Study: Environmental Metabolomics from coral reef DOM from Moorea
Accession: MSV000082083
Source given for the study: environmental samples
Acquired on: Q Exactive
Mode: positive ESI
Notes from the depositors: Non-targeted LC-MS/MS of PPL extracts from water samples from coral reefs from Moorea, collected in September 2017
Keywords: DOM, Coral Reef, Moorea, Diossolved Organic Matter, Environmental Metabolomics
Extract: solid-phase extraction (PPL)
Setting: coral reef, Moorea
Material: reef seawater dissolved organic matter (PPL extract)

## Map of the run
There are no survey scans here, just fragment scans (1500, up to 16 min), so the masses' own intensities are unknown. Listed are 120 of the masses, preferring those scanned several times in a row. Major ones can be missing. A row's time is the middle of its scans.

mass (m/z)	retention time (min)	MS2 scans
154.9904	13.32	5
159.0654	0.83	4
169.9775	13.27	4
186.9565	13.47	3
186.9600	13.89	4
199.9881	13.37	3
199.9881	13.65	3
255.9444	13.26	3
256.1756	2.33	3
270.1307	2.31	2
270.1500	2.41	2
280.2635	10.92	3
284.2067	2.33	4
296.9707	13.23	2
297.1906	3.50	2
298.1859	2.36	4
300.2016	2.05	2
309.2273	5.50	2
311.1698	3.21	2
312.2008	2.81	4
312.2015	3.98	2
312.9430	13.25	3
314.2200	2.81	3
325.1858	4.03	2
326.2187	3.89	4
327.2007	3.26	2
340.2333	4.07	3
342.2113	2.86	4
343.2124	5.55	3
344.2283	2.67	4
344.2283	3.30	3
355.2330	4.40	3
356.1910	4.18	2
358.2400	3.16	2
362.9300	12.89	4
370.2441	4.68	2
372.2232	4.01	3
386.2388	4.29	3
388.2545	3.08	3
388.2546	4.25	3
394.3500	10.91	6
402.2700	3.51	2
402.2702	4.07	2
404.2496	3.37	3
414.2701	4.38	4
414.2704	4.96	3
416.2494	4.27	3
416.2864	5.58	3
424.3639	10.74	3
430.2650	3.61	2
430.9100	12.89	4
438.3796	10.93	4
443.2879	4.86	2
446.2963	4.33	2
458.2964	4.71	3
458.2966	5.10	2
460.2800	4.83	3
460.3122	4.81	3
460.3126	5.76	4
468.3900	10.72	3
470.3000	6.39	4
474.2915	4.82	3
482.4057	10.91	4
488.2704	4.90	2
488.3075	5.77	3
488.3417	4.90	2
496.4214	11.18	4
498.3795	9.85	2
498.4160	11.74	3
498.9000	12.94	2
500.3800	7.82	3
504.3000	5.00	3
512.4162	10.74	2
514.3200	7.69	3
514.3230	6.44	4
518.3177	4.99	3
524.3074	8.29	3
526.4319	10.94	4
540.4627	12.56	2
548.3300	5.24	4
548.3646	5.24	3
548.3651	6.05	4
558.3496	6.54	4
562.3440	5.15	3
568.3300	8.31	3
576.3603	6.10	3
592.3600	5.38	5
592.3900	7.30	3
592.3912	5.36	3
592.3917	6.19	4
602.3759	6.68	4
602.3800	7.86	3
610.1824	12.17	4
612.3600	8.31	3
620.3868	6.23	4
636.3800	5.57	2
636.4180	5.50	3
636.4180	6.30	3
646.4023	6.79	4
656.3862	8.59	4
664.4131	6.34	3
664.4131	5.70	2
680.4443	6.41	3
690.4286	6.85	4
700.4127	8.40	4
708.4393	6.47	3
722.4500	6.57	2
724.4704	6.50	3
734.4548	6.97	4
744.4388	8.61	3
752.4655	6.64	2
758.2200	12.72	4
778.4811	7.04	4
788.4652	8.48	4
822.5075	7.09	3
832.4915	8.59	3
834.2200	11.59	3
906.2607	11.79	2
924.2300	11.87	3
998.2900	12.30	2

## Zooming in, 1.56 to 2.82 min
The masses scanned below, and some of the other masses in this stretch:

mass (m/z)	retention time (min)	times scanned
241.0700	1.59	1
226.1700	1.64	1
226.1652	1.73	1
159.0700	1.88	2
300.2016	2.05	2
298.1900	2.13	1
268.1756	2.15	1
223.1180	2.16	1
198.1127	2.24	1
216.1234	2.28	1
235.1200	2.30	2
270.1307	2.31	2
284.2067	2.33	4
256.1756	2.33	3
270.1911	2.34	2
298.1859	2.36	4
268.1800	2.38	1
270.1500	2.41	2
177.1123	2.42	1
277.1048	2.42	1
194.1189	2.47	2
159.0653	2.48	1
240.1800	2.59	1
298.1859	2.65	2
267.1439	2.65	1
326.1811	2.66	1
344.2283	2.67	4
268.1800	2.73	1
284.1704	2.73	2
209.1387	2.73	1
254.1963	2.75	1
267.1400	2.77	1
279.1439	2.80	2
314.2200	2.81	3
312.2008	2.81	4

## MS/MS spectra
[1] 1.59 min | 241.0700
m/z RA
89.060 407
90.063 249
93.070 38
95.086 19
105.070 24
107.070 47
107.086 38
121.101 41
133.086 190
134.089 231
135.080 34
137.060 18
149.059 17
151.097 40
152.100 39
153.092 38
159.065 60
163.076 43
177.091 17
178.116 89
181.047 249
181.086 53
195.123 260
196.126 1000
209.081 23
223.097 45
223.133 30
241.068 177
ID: Low-mass fragments fit 159.065 C7H11O4+, 89.060 C4H9O2+. Possible markers: 89.060 (polyethylene glycol unit).

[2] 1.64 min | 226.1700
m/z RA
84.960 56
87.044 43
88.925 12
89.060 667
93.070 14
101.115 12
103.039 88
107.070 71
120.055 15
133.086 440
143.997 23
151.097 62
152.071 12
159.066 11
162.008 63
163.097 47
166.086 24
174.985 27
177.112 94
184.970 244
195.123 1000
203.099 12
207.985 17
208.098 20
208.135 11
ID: Unknown.

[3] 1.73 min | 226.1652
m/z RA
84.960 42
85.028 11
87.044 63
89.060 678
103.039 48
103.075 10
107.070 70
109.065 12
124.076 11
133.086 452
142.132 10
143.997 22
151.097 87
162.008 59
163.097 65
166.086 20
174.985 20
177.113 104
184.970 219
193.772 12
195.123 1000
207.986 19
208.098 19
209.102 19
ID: [M+NH4]+ of C9H20O5; best candidate, uncertain: COCCOCCOCCOCCO. (p = 0.68). Class: Organooxygen compounds.
Candidates for C9H20O5 [M+NH4]+, with the chance of each: 0.68 COCCOCCOCCOCCO; 0.32 something else
Peak assignments: 195.123 = C8H19O5+ loss of CH5N; 163.097 = C7H15O4+; 151.097 = C6H15O4+ loss of C3H9NO; 107.070 = C4H11O3+; 103.039 = C4H7O3+; 89.060 = C4H9O2+; 87.044 = C4H7O2+

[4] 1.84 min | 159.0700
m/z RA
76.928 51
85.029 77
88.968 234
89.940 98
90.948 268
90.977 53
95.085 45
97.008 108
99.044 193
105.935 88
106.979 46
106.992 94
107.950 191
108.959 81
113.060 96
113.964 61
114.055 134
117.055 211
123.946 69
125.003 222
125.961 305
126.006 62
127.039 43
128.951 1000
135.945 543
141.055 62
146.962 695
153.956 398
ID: Likely inorganic or metal-containing ion. A better scan would help confirm this. (p = 0.78)

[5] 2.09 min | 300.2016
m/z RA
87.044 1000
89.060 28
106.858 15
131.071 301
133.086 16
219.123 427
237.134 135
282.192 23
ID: [M+NH4]+ of C12H26O7; best candidate, uncertain: Hexaethylene glycol, OCCOCCOCCOCCOCCOCCO. (p = 0.61).
Candidates for C12H26O7 [M+NH4]+, with the chance of each: 0.61 Hexaethylene glycol, OCCOCCOCCOCCOCCOCCO; 0.39 something else
Peak assignments: 237.134 = C10H21O6+; 219.123 = C10H19O5+; 131.071 = C6H11O3+; 87.044 = C4H7O2+

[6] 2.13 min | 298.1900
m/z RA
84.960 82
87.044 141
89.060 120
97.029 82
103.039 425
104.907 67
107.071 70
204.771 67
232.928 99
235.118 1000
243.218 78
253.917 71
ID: Low-mass fragments fit 107.071 C4H11O3+, 97.029 C5H5O2+, 89.060 C4H9O2+, 87.044 C4H7O2+.

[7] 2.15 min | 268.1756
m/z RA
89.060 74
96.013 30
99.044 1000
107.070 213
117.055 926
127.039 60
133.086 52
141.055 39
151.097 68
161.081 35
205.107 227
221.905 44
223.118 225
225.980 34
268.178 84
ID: Ion formula C11H26NO6+; adduct and structure open. (p = 0.99).
Peak assignments: 268.178 = precursor; 223.118 = C9H19O6+ loss of C2H7N; 205.107 = C9H17O5+; 151.097 = C6H15O4+; 127.039 = C6H7O3+; 117.055 = C5H9O3+; 107.070 = C4H11O3+; 99.044 = C5H7O2+; 89.060 = C4H9O2+

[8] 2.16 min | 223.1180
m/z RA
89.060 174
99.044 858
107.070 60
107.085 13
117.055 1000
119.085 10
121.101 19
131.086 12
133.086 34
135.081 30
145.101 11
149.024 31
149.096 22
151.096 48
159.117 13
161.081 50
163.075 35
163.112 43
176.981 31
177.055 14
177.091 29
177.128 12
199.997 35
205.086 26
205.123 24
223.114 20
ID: C9H19O6+; most likely C9H18O6 as [M+H]+. No structure assigned. (p = 0.98).
Candidates for C9H18O6 [M+H]+, with the chance of each: 0.21 2-[2-(2-hydroxyethoxy)ethoxy]ethyl 2-hydroxypropanoate, CC(O)C(=O)OCCOCCOCCO; 0.12 O=C(CCO)OCCOCCOCCO (in silico); 0.67 something else
Peak assignments: 161.081 = C7H13O4+ loss of C2H6O2; 151.096 = C6H15O4+ loss of C3H4O2; 117.055 = C5H9O3+; 107.070 = C4H11O3+; 99.044 = C5H7O2+; 89.060 = C4H9O2+

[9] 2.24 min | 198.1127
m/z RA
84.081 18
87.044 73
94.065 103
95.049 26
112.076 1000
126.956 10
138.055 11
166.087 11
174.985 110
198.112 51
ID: Ion formula C10H16NO3+; adduct and structure open. (p = 0.95).
Peak assignments: 198.112 = precursor; 112.076 = C6H10NO+ loss of C4H6O2; 94.065 = C6H8N+; 87.044 = C4H7O2+

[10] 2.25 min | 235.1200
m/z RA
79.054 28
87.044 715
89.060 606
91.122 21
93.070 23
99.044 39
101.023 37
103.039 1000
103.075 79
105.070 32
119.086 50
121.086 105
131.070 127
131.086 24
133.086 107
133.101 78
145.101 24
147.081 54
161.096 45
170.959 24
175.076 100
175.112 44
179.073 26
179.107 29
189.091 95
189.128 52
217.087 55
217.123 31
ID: C10H19O6+; most likely C10H18O6 as [M+H]+. No structure assigned. (p = 0.80).
Peak assignments: 131.070 = C6H11O3+; 121.086 = C5H13O3+; 119.086 = C9H11+; 103.075 = C5H11O2+; 103.039 = C4H7O3+; 89.060 = C4H9O2+; 87.044 = C4H7O2+

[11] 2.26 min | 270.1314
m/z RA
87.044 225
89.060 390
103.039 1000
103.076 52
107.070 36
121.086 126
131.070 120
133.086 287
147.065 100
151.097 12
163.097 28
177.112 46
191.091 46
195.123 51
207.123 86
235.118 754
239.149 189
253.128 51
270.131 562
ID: Candidate ion formulas, none certain: C11H21NNaO5+, score 0.18. Low-mass fragments fit 147.065 C6H11O4+, 131.070 C6H11O3+, 121.086 C5H13O3+, 103.076 C5H11O2+, 103.039 C4H7O3+, 89.060 C4H9O2+, 87.044 C4H7O2+. Possible markers: 89.060 (polyethylene glycol unit).

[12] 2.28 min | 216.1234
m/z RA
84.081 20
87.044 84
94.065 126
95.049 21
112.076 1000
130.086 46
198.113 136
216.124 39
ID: C10H18NO4+; most likely C10H17NO4 as [M+H]+. No structure assigned. (p = 0.95). Class: Piperidines.
Peak assignments: 216.124 = precursor; 198.113 = C10H16NO3+ loss of H2O; 130.086 = C6H12NO2+ loss of C4H6O2; 112.076 = C6H10NO+; 94.065 = C6H8N+; 87.044 = C4H7O2+

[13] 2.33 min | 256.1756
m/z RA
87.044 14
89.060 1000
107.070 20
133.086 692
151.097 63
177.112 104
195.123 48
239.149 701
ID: pentaethylene glycol, OCCOCCOCCOCCOCCO; C10H22O6, [M+NH4]+. No standard was run. (p = 0.91).
Candidates for C10H22O6 [M+NH4]+, with the chance of each: 0.91 pentaethylene glycol, OCCOCCOCCOCCOCCO; 0.09 something else
Peak assignments: 239.149 = C10H23O6+ loss of NH3; 195.123 = C8H19O5+ loss of C2H7NO; 151.097 = C6H15O4+; 89.060 = C4H9O2+

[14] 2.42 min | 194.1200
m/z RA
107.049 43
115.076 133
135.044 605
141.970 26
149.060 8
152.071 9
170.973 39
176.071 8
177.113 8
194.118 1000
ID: Ion formula C11H16NO2+; adduct and structure open. (p = 0.92).
Peak assignments: 194.118 = precursor; 135.044 = C8H7O2+ loss of C3H9N; 115.076 = C6H11O2+ loss of C5H5N; 107.049 = C7H7O+ loss of C4H9NO

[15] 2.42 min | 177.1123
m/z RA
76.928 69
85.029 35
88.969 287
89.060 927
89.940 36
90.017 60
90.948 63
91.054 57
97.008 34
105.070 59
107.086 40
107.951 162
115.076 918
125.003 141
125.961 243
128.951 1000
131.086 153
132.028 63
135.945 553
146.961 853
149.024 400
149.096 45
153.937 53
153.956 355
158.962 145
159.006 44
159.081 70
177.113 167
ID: Ion formula C8H17O4+; adduct and structure open. Much of the strong signal is not assigned to this ion.

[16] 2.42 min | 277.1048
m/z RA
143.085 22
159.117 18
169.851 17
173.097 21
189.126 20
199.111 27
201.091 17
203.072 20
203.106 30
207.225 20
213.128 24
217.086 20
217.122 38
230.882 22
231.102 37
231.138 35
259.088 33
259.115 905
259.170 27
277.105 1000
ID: Tentative composition C10H22KO6+. Another ion of the same compound would help confirm this.

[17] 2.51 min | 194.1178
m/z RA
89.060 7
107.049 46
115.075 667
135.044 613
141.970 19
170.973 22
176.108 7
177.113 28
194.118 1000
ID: Ion formula C11H16NO2+; adduct and structure open. (p = 1.00).
Peak assignments: 194.118 = precursor; 135.044 = C8H7O2+ loss of C3H9N; 115.075 = C6H11O2+ loss of C5H5N; 107.049 = C7H7O+ loss of C4H9NO

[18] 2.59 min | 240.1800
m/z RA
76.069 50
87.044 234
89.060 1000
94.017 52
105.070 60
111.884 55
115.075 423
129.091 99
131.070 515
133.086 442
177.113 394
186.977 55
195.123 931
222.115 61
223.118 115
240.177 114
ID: Neutral losses: C2H7N to 195.123.

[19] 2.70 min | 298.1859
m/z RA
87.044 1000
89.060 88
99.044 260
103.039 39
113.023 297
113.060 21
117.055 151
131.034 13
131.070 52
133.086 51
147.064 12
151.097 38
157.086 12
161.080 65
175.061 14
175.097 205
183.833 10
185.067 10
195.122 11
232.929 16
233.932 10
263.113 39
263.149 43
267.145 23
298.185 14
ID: C12H28NO7+; most likely C12H24O7 as [M+NH4]+. No structure assigned. (p = 0.91).
Peak assignments: 298.185 = precursor; 263.149 = C12H23O6+ loss of H2O + NH3; 161.080 = C7H13O4+; 131.070 = C6H11O3+; 117.055 = C5H9O3+; 113.023 = C5H5O3+; 99.044 = C5H7O2+; 89.060 = C4H9O2+; 87.044 = C4H7O2+

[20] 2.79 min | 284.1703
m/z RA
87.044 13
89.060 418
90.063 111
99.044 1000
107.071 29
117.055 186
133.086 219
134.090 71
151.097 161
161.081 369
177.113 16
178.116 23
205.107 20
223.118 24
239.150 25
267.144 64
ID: C11H26NO7+; most likely C11H22O7 as [M+NH4]+. No structure assigned. (p = 0.98).
Peak assignments: 267.144 = C11H23O7+ loss of NH3; 151.097 = C6H15O4+; 117.055 = C5H9O3+; 99.044 = C5H7O2+; 89.060 = C4H9O2+

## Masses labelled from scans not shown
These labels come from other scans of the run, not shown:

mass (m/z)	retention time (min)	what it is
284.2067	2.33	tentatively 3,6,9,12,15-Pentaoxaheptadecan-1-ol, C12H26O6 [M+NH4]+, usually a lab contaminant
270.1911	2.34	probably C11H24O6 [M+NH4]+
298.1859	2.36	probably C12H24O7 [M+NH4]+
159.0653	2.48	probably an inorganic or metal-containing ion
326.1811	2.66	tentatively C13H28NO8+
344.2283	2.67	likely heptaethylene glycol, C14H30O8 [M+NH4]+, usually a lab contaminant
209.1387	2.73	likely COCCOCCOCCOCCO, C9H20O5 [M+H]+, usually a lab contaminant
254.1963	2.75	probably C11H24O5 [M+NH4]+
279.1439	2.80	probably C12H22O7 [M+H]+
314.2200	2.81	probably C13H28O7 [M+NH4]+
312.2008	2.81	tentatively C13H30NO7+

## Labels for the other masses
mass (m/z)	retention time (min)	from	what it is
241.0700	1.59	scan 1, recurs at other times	unlabelled (perhaps background, or a peak's tail)
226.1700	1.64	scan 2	unlabelled
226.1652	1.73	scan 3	tentatively COCCOCCOCCOCCO, C9H20O5 [M+NH4]+, usually a lab contaminant
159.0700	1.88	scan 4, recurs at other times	probably an inorganic or metal-containing ion (perhaps background, or a peak's tail)
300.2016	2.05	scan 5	tentatively Hexaethylene glycol, C12H26O7 [M+NH4]+, usually a lab contaminant
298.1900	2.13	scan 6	unlabelled
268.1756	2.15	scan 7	C11H26NO6+
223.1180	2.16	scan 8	probably C9H18O6 [M+H]+
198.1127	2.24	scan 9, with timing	probably [M+H-H2O]+ of the molecule that gives 216.1234 (C10H17NO4)
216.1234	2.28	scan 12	probably C10H17NO4 [M+H]+
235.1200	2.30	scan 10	probably C10H18O6 [M+H]+
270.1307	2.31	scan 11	unlabelled
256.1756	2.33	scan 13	pentaethylene glycol, C10H22O6 [M+NH4]+, usually a lab contaminant
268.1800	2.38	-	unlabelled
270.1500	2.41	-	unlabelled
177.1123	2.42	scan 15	probably C8H17O4+ (the spectrum may be mixed)
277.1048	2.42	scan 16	tentatively C10H22KO6+
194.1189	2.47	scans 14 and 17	C11H16NO2+
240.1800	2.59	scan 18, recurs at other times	unlabelled (perhaps background, or a peak's tail)
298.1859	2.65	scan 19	probably C12H24O7 [M+NH4]+
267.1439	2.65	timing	probably [M+H]+ of the molecule that gives 284.1704 (C11H22O7), in a PEG-type series, so probably a contaminant
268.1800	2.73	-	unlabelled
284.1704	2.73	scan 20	probably C11H22O7 [M+NH4]+, in a PEG-type series, so probably a contaminant
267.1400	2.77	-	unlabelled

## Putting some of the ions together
- At 2.28 min, 2 masses probably come from one molecule, C10H17NO4: 216.1234 [M+H]+ and 198.1127 [M+H-H2O]+.
- At 2.73 min, 2 masses probably come from one molecule, C11H22O7, in a PEG-type series, so probably a contaminant: 284.1704 [M+NH4]+ and 267.1439 [M+H]+.